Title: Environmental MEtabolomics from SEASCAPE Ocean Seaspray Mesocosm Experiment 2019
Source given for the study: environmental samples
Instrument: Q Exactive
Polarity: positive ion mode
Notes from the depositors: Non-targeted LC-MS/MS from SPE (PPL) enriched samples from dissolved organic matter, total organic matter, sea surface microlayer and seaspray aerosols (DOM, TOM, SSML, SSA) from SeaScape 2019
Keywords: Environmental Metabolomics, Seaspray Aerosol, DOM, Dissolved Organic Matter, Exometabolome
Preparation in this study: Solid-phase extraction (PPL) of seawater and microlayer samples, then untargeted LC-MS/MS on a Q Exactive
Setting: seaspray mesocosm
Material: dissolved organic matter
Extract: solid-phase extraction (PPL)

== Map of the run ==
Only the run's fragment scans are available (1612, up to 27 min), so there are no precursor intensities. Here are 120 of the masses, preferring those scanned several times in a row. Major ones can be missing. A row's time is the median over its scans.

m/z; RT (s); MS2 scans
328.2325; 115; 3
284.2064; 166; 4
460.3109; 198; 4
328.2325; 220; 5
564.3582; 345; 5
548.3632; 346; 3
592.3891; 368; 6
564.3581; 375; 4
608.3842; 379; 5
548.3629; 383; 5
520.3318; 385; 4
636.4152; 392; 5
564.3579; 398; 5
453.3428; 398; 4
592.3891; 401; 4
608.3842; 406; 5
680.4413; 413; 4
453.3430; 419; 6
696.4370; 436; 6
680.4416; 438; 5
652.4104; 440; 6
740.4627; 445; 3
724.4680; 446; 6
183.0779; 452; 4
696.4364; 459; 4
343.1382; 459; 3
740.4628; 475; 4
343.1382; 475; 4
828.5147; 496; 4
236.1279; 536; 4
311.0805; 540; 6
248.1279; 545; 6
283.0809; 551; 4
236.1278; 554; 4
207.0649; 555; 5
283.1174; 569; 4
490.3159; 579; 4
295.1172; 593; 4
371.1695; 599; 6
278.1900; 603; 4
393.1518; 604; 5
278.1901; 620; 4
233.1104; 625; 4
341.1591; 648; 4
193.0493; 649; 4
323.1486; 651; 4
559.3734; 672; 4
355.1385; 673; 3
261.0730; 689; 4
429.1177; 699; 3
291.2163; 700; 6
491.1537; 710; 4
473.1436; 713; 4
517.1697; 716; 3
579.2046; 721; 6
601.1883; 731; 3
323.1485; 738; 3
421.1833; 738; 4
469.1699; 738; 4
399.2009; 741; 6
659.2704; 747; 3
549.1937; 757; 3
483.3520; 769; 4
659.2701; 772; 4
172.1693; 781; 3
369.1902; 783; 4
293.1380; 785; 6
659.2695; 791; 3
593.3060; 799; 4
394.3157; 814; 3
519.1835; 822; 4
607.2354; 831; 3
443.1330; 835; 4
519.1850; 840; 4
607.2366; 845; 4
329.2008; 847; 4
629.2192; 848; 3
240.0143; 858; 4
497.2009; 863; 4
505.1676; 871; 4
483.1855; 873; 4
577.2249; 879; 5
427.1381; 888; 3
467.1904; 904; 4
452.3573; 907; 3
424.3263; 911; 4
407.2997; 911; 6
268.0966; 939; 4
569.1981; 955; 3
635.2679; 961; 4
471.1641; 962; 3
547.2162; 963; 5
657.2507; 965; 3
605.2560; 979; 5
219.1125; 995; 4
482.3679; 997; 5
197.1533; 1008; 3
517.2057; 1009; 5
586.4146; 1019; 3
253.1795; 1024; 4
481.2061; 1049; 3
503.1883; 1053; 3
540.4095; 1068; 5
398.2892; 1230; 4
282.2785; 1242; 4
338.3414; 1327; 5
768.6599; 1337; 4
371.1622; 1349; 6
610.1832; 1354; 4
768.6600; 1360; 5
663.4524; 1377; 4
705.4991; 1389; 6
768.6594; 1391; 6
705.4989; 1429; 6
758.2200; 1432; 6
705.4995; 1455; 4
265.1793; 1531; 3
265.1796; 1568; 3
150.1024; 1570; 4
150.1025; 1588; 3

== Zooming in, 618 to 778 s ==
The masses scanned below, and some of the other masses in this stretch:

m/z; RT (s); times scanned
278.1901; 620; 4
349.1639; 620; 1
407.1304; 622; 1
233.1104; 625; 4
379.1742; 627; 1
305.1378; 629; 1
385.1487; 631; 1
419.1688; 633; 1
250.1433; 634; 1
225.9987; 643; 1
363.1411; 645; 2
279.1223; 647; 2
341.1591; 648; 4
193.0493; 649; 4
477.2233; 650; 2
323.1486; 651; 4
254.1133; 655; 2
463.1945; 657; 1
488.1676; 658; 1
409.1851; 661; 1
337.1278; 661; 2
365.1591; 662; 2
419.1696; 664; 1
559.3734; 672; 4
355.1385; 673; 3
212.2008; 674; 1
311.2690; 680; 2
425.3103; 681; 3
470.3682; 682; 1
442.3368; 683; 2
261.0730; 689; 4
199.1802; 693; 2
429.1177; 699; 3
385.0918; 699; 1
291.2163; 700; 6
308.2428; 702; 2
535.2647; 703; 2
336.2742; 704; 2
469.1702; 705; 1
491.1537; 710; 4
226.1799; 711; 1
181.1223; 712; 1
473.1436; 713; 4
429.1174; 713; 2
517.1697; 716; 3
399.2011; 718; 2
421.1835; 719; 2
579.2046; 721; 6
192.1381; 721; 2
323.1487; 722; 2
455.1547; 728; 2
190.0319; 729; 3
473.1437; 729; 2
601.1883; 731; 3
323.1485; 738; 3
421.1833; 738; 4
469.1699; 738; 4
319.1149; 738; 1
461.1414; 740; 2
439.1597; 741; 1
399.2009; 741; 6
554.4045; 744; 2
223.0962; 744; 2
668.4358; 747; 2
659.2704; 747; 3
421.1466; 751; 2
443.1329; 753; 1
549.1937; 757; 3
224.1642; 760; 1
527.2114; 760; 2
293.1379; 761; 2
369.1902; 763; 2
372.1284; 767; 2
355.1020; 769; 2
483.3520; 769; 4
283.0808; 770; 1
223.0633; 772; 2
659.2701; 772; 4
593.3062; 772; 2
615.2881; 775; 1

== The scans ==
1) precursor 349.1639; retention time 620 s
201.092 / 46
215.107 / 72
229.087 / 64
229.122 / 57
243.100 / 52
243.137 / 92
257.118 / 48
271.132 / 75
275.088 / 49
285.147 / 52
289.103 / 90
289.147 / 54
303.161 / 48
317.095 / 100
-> Best ion formula, uncertain: C19H25O6+. This spectrum alone may not be enough to confirm it.

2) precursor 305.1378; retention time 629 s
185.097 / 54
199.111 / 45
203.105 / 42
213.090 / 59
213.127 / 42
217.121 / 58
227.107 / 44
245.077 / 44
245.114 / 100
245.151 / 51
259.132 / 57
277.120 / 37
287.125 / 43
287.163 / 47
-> The ion is C17H21O5+.
Candidates for C17H20O5 [M+H]+, with the chance of each: Matricarin, CC(=O)OC1CC(C)=C2C(=O)C=C(C)C2C2OC(=O)C(C)C12 31% | C=C1CC(OC(C)=O)C2C(=C)C(=O)OC2C2C(C)C(=O)CC12 3% | other 66%
Fragment ions: 259.132: C16H19O3+ | 227.107: C15H15O2+ | 217.121: C14H17O2+ | 213.127: C15H17O+ | 213.090: C14H13O2+ | 203.105: C13H15O2+ | 199.111: C14H15O+

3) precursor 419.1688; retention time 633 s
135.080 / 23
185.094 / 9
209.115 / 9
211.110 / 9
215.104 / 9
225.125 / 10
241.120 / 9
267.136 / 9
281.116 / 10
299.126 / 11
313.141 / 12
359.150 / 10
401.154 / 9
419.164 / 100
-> Low-mass fragments fit 135.080 C9H11O+. No confident formula. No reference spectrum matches.

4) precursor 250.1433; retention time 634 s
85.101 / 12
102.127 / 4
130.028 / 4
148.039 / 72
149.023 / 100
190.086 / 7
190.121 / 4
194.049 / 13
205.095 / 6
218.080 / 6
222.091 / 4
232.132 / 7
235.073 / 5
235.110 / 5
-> The ion is C14H20NO3+. Class: Benzene and substituted derivatives.
Fragment ions: 232.132: C14H18NO2+ | 190.086: C11H12NO2+ | 149.023: C8H5O3+ | 148.039: C8H6NO2+ | 102.127: C6H16N+ | 85.101: C6H13+

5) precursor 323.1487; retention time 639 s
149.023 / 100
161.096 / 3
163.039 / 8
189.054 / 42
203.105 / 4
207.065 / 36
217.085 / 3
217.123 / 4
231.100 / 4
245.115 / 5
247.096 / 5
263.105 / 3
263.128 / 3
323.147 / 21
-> The ion is C17H23O6+. Class: Benzene and substituted derivatives.
Fragment ions: 323.147: precursor | 247.096: C14H15O4+ | 231.100: C14H15O3+ | 217.123: C14H17O2+ | 207.065: C11H11O4+ | 189.054: C11H9O3+ | 163.039: C9H7O3+ | 149.023: C8H5O3+

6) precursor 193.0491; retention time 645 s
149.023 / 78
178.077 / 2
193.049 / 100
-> The ion is C10H9O4+.
Candidates, with the chance of each: 4-[(2-hydroxyethoxy)carbonyl]benzoic acid, O=C(O)c1ccc(C(=O)OCCO)cc1 as [M+H-H2O]+ 14% | 3,4-dihydro-2,5-benzodioxocine-1,6-dione, O=C1OCCOC(=O)c2ccccc21 as [M+H]+ 9% | 3,6-dioxabicyclo[6.3.1]dodeca-1(12),8,10-triene-2,7-dione, O=C1OCCOC(=O)c2cccc1c2 as [M+H]+ 7% | 3,6-dioxabicyclo[6.2.2]dodeca-1(10),8,11-triene-2,7-dione, O=C1OCCOC(=O)c2ccc1cc2 as [M+H]+ 5% | other 65%
Fragment ions: 193.049: precursor | 149.023: C8H5O3+

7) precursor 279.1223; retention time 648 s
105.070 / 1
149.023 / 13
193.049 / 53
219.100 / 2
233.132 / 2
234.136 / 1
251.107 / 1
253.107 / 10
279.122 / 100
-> The ion is C15H19O5+.
Candidates for C15H20O6 [M+H-H2O]+, with the chance of each: CC(C)(CO)COC(=O)c1ccc(C(=O)OCCO)cc1 16% | other 84%
Fragment ions: 279.122: precursor | 253.107: C13H17O5+ | 193.049: C10H9O4+ | 149.023: C8H5O3+

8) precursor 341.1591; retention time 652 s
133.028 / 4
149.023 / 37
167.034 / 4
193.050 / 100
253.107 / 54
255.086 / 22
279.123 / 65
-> Ion C17H25O7+, likely [M+H]+ of C17H24O7; structure open. Class: Benzene and substituted derivatives.
Fragment ions: 279.123: C15H19O5+ | 255.086: C12H15O6+ | 253.107: C13H17O5+ | 193.050: C10H9O4+ | 167.034: C8H7O4+ | 149.023: C8H5O3+

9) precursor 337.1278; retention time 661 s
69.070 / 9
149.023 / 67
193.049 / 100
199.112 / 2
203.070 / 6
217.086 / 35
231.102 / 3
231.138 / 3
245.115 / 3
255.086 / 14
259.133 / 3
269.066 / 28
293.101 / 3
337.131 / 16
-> Best ion formula, uncertain: C17H21O7+.
Fragment ions: 337.131: precursor | 269.066: C12H13O7+ | 255.086: C12H15O6+ | 217.086: C13H13O3+ | 203.070: C12H11O3+ | 193.049: C10H9O4+ | 149.023: C8H5O3+ | 69.070: C5H9+

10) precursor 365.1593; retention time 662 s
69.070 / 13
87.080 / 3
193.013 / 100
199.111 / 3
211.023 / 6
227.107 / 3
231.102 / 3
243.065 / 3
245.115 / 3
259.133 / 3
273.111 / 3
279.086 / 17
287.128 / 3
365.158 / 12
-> Best ion formula, uncertain: C19H25O7+.
Fragment ions: 365.158: precursor | 279.086: C14H15O6+ | 211.023: C9H7O6+ | 193.013: C9H5O5+ | 69.070: C5H9+

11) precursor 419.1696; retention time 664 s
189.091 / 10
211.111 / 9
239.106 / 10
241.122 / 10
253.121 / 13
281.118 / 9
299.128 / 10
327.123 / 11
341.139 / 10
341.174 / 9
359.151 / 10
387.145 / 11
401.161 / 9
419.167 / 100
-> The ion is C22H27O8+.
Fragment ions: 419.167: precursor | 341.174: C21H25O4+ | 341.139: C20H21O5+ | 253.121: C17H17O2+ | 241.122: C16H17O2+ | 239.106: C16H15O2+ | 211.111: C15H15O+ | 189.091: C12H13O2+

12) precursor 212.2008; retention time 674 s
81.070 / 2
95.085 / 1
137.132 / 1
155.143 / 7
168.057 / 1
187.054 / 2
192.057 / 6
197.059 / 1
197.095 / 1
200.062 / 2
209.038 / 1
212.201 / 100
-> The ion is C13H26NO+.

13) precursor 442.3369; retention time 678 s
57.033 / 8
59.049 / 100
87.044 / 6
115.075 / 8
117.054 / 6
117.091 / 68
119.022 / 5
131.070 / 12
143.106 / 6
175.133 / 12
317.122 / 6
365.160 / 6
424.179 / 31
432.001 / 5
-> Likely PPG (7), CC(O)COC(C)COC(C)COC(C)COC(C)COC(C)COC(C)CO (C21H44O8, [M+NH4]+). Class: Organooxygen compounds.
Candidates for C21H44O8 [M+NH4]+, with the chance of each: PPG (7), CC(O)COC(C)COC(C)COC(C)COC(C)COC(C)COC(C)CO 84% | other 16%
Fragment ions: 175.133: C9H19O3+ | 143.106: C8H15O2+ | 131.070: C6H11O3+ | 117.091: C6H13O2+ | 117.054: C5H9O3+ | 115.075: C6H11O2+ | 87.044: C4H7O2+ | 59.049: C3H7O+ | 57.033: C3H5O+

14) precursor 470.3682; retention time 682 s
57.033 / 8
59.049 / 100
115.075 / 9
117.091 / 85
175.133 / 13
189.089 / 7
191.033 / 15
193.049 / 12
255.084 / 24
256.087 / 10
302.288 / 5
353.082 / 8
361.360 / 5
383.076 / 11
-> Ion C23H52NO8+, likely [M+NH4]+ of C23H48O8; structure open. Class: Organooxygen compounds.
Candidates for C23H48O8 [M+NH4]+, with the chance of each: CCOC(C)COC(C)COC(C)COC(C)COC(C)COC(C)COC(C)CO 24% | CCOCC(C)OCC(C)OCC(C)OCC(C)OCC(C)OCC(C)OCC(C)O 15% | other 61%
Fragment ions: 175.133: C9H19O3+ | 117.091: C6H13O2+ | 115.075: C6H11O2+ | 59.049: C3H7O+ | 57.033: C3H5O+

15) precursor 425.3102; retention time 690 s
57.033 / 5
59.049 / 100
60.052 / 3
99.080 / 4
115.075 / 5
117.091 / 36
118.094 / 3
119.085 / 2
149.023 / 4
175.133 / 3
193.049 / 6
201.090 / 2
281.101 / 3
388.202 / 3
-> Appears at about the same time as scan 13, and the two masses fit one molecule, C21H44O8, as [M+NH4]+ there and [M+H]+ here. [M+H]+ of C21H44O8. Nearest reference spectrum PPG (7), CC(O)COC(C)COC(C)COC(C)COC(C)COC(C)COC(C)CO; the fit is partial, so an isomer is as likely. (Organic oxygen compounds > Organooxygen compounds).
Fragment ions: 175.133: C9H19O3+ | 117.091: C6H13O2+ | 115.075: C6H11O2+ | 59.049: C3H7O+ | 57.033: C3H5O+

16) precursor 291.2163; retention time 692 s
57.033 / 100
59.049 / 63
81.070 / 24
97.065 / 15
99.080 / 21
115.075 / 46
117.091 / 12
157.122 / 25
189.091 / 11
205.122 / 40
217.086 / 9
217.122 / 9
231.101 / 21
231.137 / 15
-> Ion C15H31O5+, likely [M+H]+ of C15H30O5; structure open.
Candidates, with the chance of each: C=CCOCC(C)OCC(C)OCC(C)OCC(C)O as [M+H]+ 24% | 2-[2-[2-(2-prop-2-enoxypropoxy)propoxy]propoxy]propan-1-ol, C=CCOC(C)COC(C)COC(C)COC(C)CO as [M+H]+ 8% | PPG (5), CC(O)COC(C)COC(C)COC(C)COC(C)CO as [M+H-H2O]+ 4% | other 64%
Fragment ions: 157.122: C9H17O2+ | 117.091: C6H13O2+ | 115.075: C6H11O2+ | 99.080: C6H11O+ | 97.065: C6H9O+ | 81.070: C6H9+ | 59.049: C3H7O+ | 57.033: C3H5O+

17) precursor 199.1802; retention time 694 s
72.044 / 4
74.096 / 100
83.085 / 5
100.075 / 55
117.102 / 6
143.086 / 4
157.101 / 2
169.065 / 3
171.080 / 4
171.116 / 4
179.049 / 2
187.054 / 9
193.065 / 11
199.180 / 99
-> Ion C11H23N2O+, likely [M+H]+ of C11H22N2O; structure open. Class: Organic carbonic acids and derivatives.
Candidates for C11H22N2O [M+H]+, with the chance of each: 3-cyclohexyl-1,1-diethylurea, CCN(CC)C(=O)NC1CCCCC1 46% | other 54%
Fragment ions: 199.180: precursor | 117.102: C5H13N2O+ | 100.075: C5H10NO+ | 83.085: C6H11+ | 74.096: C4H12N+

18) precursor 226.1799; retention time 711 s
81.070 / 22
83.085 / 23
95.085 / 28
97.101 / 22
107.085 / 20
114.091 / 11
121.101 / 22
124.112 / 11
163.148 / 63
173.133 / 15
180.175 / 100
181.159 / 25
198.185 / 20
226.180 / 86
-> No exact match. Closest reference: Brassylic acid, O=C(O)CCCCCCCCCCCC(=O)O ([M+H-H2O]+ 227.1642), shifted by -0.9840 (+HN -O). That gives C13H24NO2+. The formula is firmer than the structure.
Fragment ions: 226.180: precursor | 181.159: C12H21O+ | 180.175: C12H22N+ | 173.133: C13H17+ | 163.148: C12H19+ | 124.112: C8H14N+ | 121.101: C9H13+ | 114.091: C6H12NO+ | 107.085: C8H11+ | 97.101: C7H13+ | 95.085: C7H11+ | 83.085: C6H11+ | 81.070: C6H9+

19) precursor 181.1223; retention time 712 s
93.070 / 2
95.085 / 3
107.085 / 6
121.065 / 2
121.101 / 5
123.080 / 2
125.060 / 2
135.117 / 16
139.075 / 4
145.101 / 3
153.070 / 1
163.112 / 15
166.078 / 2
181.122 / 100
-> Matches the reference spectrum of Dihydroactinidiolide. Formula C11H16O2, ion [M+H]+, structure CC1(C)CCCC2(C)OC(=O)C=C12. (Organoheterocyclic compounds / Benzofurans).
Fragment ions: 181.122: precursor | 163.112: C11H15O+ | 145.101: C11H13+ | 139.075: C8H11O2+ | 135.117: C10H15+ | 125.060: C7H9O2+ | 123.080: C8H11O+ | 121.101: C9H13+ | 107.085: C8H11+ | 95.085: C7H11+ | 93.070: C7H9+

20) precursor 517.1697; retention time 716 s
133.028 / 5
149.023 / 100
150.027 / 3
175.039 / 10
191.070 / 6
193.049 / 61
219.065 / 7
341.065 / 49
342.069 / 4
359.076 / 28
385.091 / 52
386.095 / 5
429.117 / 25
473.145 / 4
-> Ion C26H29O11+, likely [M+H]+ of C26H28O11; structure open. Class: Carboxylic acids and derivatives.
Candidates for C26H28O11 [M+H]+, with the chance of each: O=C1OCCOCCOCCOC(=O)c2ccc(cc2)C(=O)OCCOCCOC(=O)c2ccc1cc2 (in silico) 9% | O=C1OCCOCCOCCOCCOC(=O)c2ccc(cc2)C(=O)OCCOC(=O)c2ccc1cc2 (in silico) 3% | other 88%
Fragment ions: 429.117: C22H21O9+ | 385.091: C20H17O8+ | 359.076: C18H15O8+ | 341.065: C18H13O7+ | 219.065: C12H11O4+ | 193.049: C10H9O4+ | 191.070: C11H11O3+ | 175.039: C10H7O3+ | 149.023: C8H5O3+ | 133.028: C8H5O2+

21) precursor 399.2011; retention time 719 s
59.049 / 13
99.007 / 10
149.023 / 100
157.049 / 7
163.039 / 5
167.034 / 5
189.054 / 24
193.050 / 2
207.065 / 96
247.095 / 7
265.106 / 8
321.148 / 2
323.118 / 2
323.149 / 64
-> Ion C20H31O8+, likely [M+H]+ of C20H30O8; structure open. Class: Benzene and substituted derivatives.
Candidates for C20H30O8 [M+H]+, with the chance of each: bis[2-(2-hydroxypropoxy)propyl] benzene-1,4-dicarboxylate, CC(O)COC(C)COC(=O)c1ccc(C(=O)OCC(C)OCC(C)O)cc1 21% | CC(O)COCC(C)OC(=O)c1ccc(C(=O)OC(C)COCC(C)O)cc1 8% | bis[3-(3-hydroxypropoxy)propyl] benzene-1,4-dicarboxylate, O=C(OCCCOCCCO)c1ccc(C(=O)OCCCOCCCO)cc1 6% | bis[3-(3-hydroxypropoxy)propyl] benzene-1,3-dicarboxylate, O=C(OCCCOCCCO)c1cccc(C(=O)OCCCOCCCO)c1 5% | other 60%
Fragment ions: 323.149: C17H23O6+ | 265.106: C14H17O5+ | 207.065: C11H11O4+ | 189.054: C11H9O3+ | 167.034: C8H7O4+ | 163.039: C9H7O3+ | 157.049: C7H9O4+ | 149.023: C8H5O3+ | 99.007: C4H3O3+ | 59.049: C3H7O+

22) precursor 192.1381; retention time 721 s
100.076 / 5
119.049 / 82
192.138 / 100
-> The ion is C12H18NO+. Class: Benzene and substituted derivatives.
Fragment ions: 192.138: precursor | 119.049: C8H7O+ | 100.076: C5H10NO+

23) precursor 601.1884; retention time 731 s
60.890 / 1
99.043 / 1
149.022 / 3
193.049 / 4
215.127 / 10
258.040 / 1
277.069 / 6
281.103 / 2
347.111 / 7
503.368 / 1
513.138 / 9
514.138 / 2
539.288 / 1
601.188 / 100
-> Ion C28H34NaO13+, likely [M+Na]+ of C28H34O13; structure open.
Candidates for C28H34O13 [M+Na]+, with the chance of each: O=C(OCCOCCO)c1ccccc1C(=O)OCCOCCOC(=O)c1ccccc1C(=O)OCCOCCO 18% | O=C(OCCOCCO)c1ccc(C(=O)OCCOCCOC(=O)c2ccc(C(=O)OCCOCCO)cc2)cc1 (in silico) 12% | other 70%
Fragment ions: 601.188: precursor | 513.138: C26H25O11+ | 347.111: C18H19O7+ | 277.069: C12H14NaO6+ | 215.127: C11H19O4+ | 193.049: C10H9O4+ | 149.022: C8H5O3+ | 99.043: C5H7O2+

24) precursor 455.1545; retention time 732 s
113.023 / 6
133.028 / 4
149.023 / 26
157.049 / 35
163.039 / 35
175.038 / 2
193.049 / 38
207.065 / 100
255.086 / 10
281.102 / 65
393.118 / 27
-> Best ion formula, uncertain: C21H27O11+.
Fragment ions: 393.118: C19H21O9+ | 281.102: C14H17O6+ | 255.086: C12H15O6+ | 207.065: C11H11O4+ | 193.049: C10H9O4+ | 163.039: C9H7O3+ | 157.049: C7H9O4+ | 149.023: C8H5O3+ | 133.028: C8H5O2+ | 113.023: C5H5O3+

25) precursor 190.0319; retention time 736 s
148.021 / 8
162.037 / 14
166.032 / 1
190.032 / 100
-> The ion is C10H8NOS+.
Candidates for C10H9NO2S [M+H-H2O]+, with the chance of each: 3-(1,3-benzothiazol-2-yl)propanoic acid, O=C(O)CCc1nc2ccccc2s1 37% | other 63%
Fragment ions: 190.032: precursor | 162.037: C9H8NS+ | 148.021: C8H6NS+

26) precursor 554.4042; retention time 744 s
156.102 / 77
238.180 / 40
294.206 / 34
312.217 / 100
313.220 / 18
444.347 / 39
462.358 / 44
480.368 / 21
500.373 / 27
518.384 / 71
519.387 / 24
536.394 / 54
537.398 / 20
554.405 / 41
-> The ion is C31H56NO7+.
Fragment ions: 554.405: precursor | 536.394: C31H54NO6+ | 518.384: C31H52NO5+ | 500.373: C31H50NO4+ | 480.368: C28H50NO5+ | 462.358: C28H48NO4+ | 444.347: C28H46NO3+ | 312.217: C17H30NO4+ | 294.206: C17H28NO3+ | 238.180: C14H24NO2+ | 156.102: C8H14NO2+

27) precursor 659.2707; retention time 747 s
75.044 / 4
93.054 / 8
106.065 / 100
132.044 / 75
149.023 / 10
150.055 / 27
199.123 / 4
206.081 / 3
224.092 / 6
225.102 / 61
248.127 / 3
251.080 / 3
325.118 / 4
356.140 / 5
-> Ion C35H39N4O9+, likely [M+H]+ of C35H38N4O9; structure open. Class: Benzene and substituted derivatives.
Candidates for C35H38N4O9 [M+H]+, with the chance of each: O=C(Nc1ccc(Cc2ccc(NC(=O)OCC(O)CO)cc2)cc1)Nc1ccc(Cc2ccc(NC(=O)OCC(O)CO)cc2)cc1 (in silico) 20% | other 80%
Fragment ions: 225.102: C14H13N2O+ | 224.092: C11H14NO4+ | 150.055: C8H8NO2+ | 149.023: C8H5O3+ | 132.044: C8H6NO+ | 106.065: C7H8N+ | 93.054: C3H9O3+

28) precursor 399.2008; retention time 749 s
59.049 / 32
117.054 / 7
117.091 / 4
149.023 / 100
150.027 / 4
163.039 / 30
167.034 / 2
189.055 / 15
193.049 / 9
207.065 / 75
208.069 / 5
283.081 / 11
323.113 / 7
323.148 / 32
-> Ion C20H31O8+, likely [M+H]+ of C20H30O8; structure open. Class: Benzene and substituted derivatives.
Candidates for C20H30O8 [M+H]+, with the chance of each: bis[2-(2-hydroxypropoxy)propyl] benzene-1,4-dicarboxylate, CC(O)COC(C)COC(=O)c1ccc(C(=O)OCC(C)OCC(C)O)cc1 21% | CC(O)COCC(C)OC(=O)c1ccc(C(=O)OC(C)COCC(C)O)cc1 8% | bis[3-(3-hydroxypropoxy)propyl] benzene-1,4-dicarboxylate, O=C(OCCCOCCCO)c1ccc(C(=O)OCCCOCCCO)cc1 6% | bis[3-(3-hydroxypropoxy)propyl] benzene-1,3-dicarboxylate, O=C(OCCCOCCCO)c1cccc(C(=O)OCCCOCCCO)c1 5% | other 60%
Fragment ions: 323.148: C17H23O6+ | 283.081: C13H15O7+ | 207.065: C11H11O4+ | 193.049: C10H9O4+ | 189.055: C11H9O3+ | 163.039: C9H7O3+ | 149.023: C8H5O3+ | 117.091: C6H13O2+ | 117.054: C5H9O3+ | 59.049: C3H7O+

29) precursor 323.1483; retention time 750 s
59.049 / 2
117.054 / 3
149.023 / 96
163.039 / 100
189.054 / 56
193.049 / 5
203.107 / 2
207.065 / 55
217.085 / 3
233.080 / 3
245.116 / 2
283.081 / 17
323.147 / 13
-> The ion is C17H23O6+. Class: Benzene and substituted derivatives.
Fragment ions: 323.147: precursor | 207.065: C11H11O4+ | 193.049: C10H9O4+ | 189.054: C11H9O3+ | 163.039: C9H7O3+ | 149.023: C8H5O3+

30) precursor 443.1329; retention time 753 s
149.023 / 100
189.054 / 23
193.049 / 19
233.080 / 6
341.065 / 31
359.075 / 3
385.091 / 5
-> Best ion formula, uncertain: C23H23O9+.
Fragment ions: 385.091: C20H17O8+ | 341.065: C18H13O7+ | 233.080: C13H13O4+ | 193.049: C10H9O4+ | 189.054: C11H9O3+ | 149.023: C8H5O3+

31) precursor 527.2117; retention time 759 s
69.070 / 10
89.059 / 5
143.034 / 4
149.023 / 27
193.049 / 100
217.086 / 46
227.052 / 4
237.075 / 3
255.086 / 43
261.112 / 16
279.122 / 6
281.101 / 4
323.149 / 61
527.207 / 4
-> Best ion formula, uncertain: C25H35O12+. This ion alone may not settle the call.
Fragment ions: 527.207: precursor | 323.149: C17H23O6+ | 281.101: C14H17O6+ | 279.122: C15H19O5+ | 261.112: C15H17O4+ | 255.086: C12H15O6+ | 217.086: C13H13O3+ | 193.049: C10H9O4+ | 149.023: C8H5O3+ | 89.059: C4H9O2+ | 69.070: C5H9+

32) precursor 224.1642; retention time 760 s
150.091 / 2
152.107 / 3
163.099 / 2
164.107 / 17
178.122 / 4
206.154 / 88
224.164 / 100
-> Ion C13H22NO2+, likely [M+H]+ of C13H21NO2; structure open.
Fragment ions: 224.164: precursor | 206.154: C13H20NO+ | 178.122: C11H16NO+ | 164.107: C10H14NO+

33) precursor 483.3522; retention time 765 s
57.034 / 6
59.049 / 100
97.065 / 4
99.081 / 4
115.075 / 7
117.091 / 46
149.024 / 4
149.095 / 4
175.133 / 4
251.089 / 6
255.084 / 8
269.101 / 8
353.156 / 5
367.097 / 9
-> [M+H]+ of C24H50O9. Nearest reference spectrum PPG (8), CC(O)COC(C)COC(C)COC(C)COC(C)COC(C)COC(C)COC(C)CO; the fit is partial, so an isomer is as likely. (Organic oxygen compounds / Organooxygen compounds).
Fragment ions: 175.133: C9H19O3+ | 117.091: C6H13O2+ | 115.075: C6H11O2+ | 99.081: C6H11O+ | 59.049: C3H7O+ | 57.034: C3H5O+

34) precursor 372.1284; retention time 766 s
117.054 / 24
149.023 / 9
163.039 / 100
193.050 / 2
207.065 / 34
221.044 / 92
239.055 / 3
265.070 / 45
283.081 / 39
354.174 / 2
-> Ion C16H22NO9+, likely [M+NH4]+ of C16H18O9; structure open.
Fragment ions: 283.081: C13H15O7+ | 265.070: C13H13O6+ | 221.044: C11H9O5+ | 207.065: C11H11O4+ | 163.039: C9H7O3+ | 149.023: C8H5O3+ | 117.054: C5H9O3+

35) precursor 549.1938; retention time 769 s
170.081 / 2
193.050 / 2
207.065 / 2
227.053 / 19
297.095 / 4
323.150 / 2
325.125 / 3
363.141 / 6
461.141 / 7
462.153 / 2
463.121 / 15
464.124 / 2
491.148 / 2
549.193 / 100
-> Ion C25H34NaO12+, likely [M+Na]+ of C25H34O12; structure open.
Fragment ions: 549.193: precursor | 461.141: C21H26NaO10+ | 363.141: C17H24NaO7+ | 325.125: C14H22NaO7+ | 297.095: C12H18NaO7+ | 227.053: C8H12NaO6+ | 207.065: C11H11O4+ | 193.050: C10H9O4+

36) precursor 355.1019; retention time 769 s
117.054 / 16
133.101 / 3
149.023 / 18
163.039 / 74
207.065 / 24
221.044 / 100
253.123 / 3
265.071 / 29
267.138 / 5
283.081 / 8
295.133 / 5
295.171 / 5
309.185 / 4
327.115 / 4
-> Elutes with scan 34, and together they fit one molecule, C16H18O9, as [M+NH4]+ there and [M+H]+ here. So this ion is probably C16H19O9+.
Fragment ions: 283.081: C13H15O7+ | 265.071: C13H13O6+ | 221.044: C11H9O5+ | 207.065: C11H11O4+ | 163.039: C9H7O3+ | 149.023: C8H5O3+ | 117.054: C5H9O3+

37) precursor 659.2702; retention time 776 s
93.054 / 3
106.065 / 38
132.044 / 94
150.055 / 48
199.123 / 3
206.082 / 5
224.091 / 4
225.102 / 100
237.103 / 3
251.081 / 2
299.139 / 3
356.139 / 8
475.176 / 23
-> Ion C35H39N4O9+, likely [M+H]+ of C35H38N4O9; structure open. Class: Benzene and substituted derivatives.
Candidates for C35H38N4O9 [M+H]+, with the chance of each: O=C(Nc1ccc(Cc2ccc(NC(=O)OCC(O)CO)cc2)cc1)Nc1ccc(Cc2ccc(NC(=O)OCC(O)CO)cc2)cc1 (in silico) 20% | other 80%
Fragment ions: 475.176: C28H27O7+ | 356.139: C22H18N3O2+ | 225.102: C14H13N2O+ | 224.091: C11H14NO4+ | 206.082: C11H12NO3+ | 150.055: C8H8NO2+ | 132.044: C8H6NO+ | 106.065: C7H8N+

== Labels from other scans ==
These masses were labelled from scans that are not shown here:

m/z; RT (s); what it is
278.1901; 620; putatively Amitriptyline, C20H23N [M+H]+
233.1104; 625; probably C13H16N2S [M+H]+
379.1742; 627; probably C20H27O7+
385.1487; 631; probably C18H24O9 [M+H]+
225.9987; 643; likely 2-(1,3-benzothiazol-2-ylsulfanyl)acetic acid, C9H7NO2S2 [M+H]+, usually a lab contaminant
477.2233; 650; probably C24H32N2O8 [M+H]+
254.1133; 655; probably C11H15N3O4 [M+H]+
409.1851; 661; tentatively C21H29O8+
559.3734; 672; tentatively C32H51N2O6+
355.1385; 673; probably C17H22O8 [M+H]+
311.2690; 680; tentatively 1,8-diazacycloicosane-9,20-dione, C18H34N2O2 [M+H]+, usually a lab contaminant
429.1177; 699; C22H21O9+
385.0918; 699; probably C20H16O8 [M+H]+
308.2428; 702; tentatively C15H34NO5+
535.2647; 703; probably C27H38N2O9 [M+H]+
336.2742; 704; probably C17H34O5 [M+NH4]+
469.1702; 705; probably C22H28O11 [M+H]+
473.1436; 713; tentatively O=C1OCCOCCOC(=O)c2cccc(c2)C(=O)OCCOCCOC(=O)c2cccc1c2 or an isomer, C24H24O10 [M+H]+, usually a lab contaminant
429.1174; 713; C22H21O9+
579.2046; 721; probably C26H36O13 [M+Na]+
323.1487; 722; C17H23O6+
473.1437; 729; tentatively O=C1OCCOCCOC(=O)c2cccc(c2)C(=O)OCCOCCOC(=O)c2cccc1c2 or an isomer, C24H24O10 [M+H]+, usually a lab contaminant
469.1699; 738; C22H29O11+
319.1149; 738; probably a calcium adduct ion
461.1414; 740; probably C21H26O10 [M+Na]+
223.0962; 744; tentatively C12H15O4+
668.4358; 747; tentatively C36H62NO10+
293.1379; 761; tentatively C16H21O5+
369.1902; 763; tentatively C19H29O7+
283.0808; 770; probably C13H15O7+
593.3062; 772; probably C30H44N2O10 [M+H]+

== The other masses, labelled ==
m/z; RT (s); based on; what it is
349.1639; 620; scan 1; tentatively C19H25O6+
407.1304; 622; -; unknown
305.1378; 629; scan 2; C17H21O5+
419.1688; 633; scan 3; unknown
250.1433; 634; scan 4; C14H20NO3+
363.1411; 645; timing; probably [M+Na]+ of the molecule that gives 341.1591 (C17H24O7)
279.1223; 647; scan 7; C15H19O5+
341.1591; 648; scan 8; probably C17H24O7 [M+H]+
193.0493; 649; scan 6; C10H9O4+
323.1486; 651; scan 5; C17H23O6+
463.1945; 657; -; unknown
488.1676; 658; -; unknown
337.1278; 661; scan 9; tentatively C17H21O7+
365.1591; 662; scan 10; tentatively C19H25O7+
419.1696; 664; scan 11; C22H27O8+
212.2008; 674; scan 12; probably C13H26NO+
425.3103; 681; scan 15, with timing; probably [M+H]+ of the molecule that gives 442.3368 (likely PPG (7)), usually a lab contaminant
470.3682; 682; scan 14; probably C23H48O8 [M+NH4]+
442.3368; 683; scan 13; likely PPG (7), C21H44O8 [M+NH4]+, usually a lab contaminant
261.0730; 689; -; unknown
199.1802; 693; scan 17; probably C11H22N2O [M+H]+
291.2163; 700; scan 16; probably C15H30O5 [M+H]+
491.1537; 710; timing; probably [M+Na]+ of the molecule that gives 469.1702 (C22H28O11)
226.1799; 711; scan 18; C13H24NO2+
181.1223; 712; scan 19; putatively Dihydroactinidiolide, C11H16O2 [M+H]+
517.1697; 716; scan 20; probably C26H28O11 [M+H]+
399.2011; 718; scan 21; probably C20H30O8 [M+H]+
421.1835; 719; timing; probably [M+Na]+ of the molecule that gives 399.2011 (C20H30O8)
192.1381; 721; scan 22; C12H18NO+
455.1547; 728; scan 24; tentatively C21H27O11+
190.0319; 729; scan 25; C10H8NOS+
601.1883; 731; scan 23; probably C28H34O13 [M+Na]+
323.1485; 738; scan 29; C17H23O6+
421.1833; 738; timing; probably [M+Na]+ of the molecule that gives 399.2009 (C20H30O8)
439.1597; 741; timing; probably [M+H]+ of the molecule that gives 461.1414 (C21H26O10)
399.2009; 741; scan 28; probably C20H30O8 [M+H]+
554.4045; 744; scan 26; C31H56NO7+
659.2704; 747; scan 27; probably C35H38N4O9 [M+H]+
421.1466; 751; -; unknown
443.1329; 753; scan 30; tentatively C23H23O9+
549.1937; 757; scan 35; probably C25H34O12 [M+Na]+
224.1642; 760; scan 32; probably C13H21NO2 [M+H]+
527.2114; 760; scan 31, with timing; probably [M+H]+ of the molecule that gives 549.1937 (C25H34O12)
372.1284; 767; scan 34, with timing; probably [M+NH4]+ of the molecule that gives 355.1020 (C16H18O9)
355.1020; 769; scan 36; probably C16H18O9 [M+H]+
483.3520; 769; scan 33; tentatively PPG (8) or an isomer, C24H50O9 [M+H]+, usually a lab contaminant
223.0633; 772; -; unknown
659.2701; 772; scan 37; probably C35H38N4O9 [M+H]+
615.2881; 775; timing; probably [M+Na]+ of the molecule that gives 593.3062 (C30H44N2O10)

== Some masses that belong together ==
- At 648 s, 2 masses probably come from one molecule, C17H24O7: 341.1591 [M+H]+ and 363.1411 [M+Na]+.
- At 683 s, 2 masses probably come from one molecule, likely PPG (7) (C21H44O8), usually a lab contaminant: 442.3368 [M+NH4]+ and 425.3103 [M+H]+.
- At 705 s, 2 masses probably come from one molecule, C22H28O11: 469.1702 [M+H]+ and 491.1537 [M+Na]+.
- At 718 s, 2 masses probably come from one molecule, C20H30O8: 399.2011 [M+H]+ and 421.1835 [M+Na]+.
- At 740 s, 2 masses probably come from one molecule, C21H26O10: 461.1414 [M+Na]+ and 439.1597 [M+H]+.
- At 741 s, 2 masses probably come from one molecule, C20H30O8: 399.2009 [M+H]+ and 421.1833 [M+Na]+.
- At 757 s, 2 masses probably come from one molecule, C25H34O12: 549.1937 [M+Na]+ and 527.2114 [M+H]+.
- At 769 s, 2 masses probably come from one molecule, C16H18O9: 355.1020 [M+H]+ and 372.1284 [M+NH4]+.
- At 772 s, 2 masses probably come from one molecule, C30H44N2O10: 593.3062 [M+H]+ and 615.2881 [M+Na]+.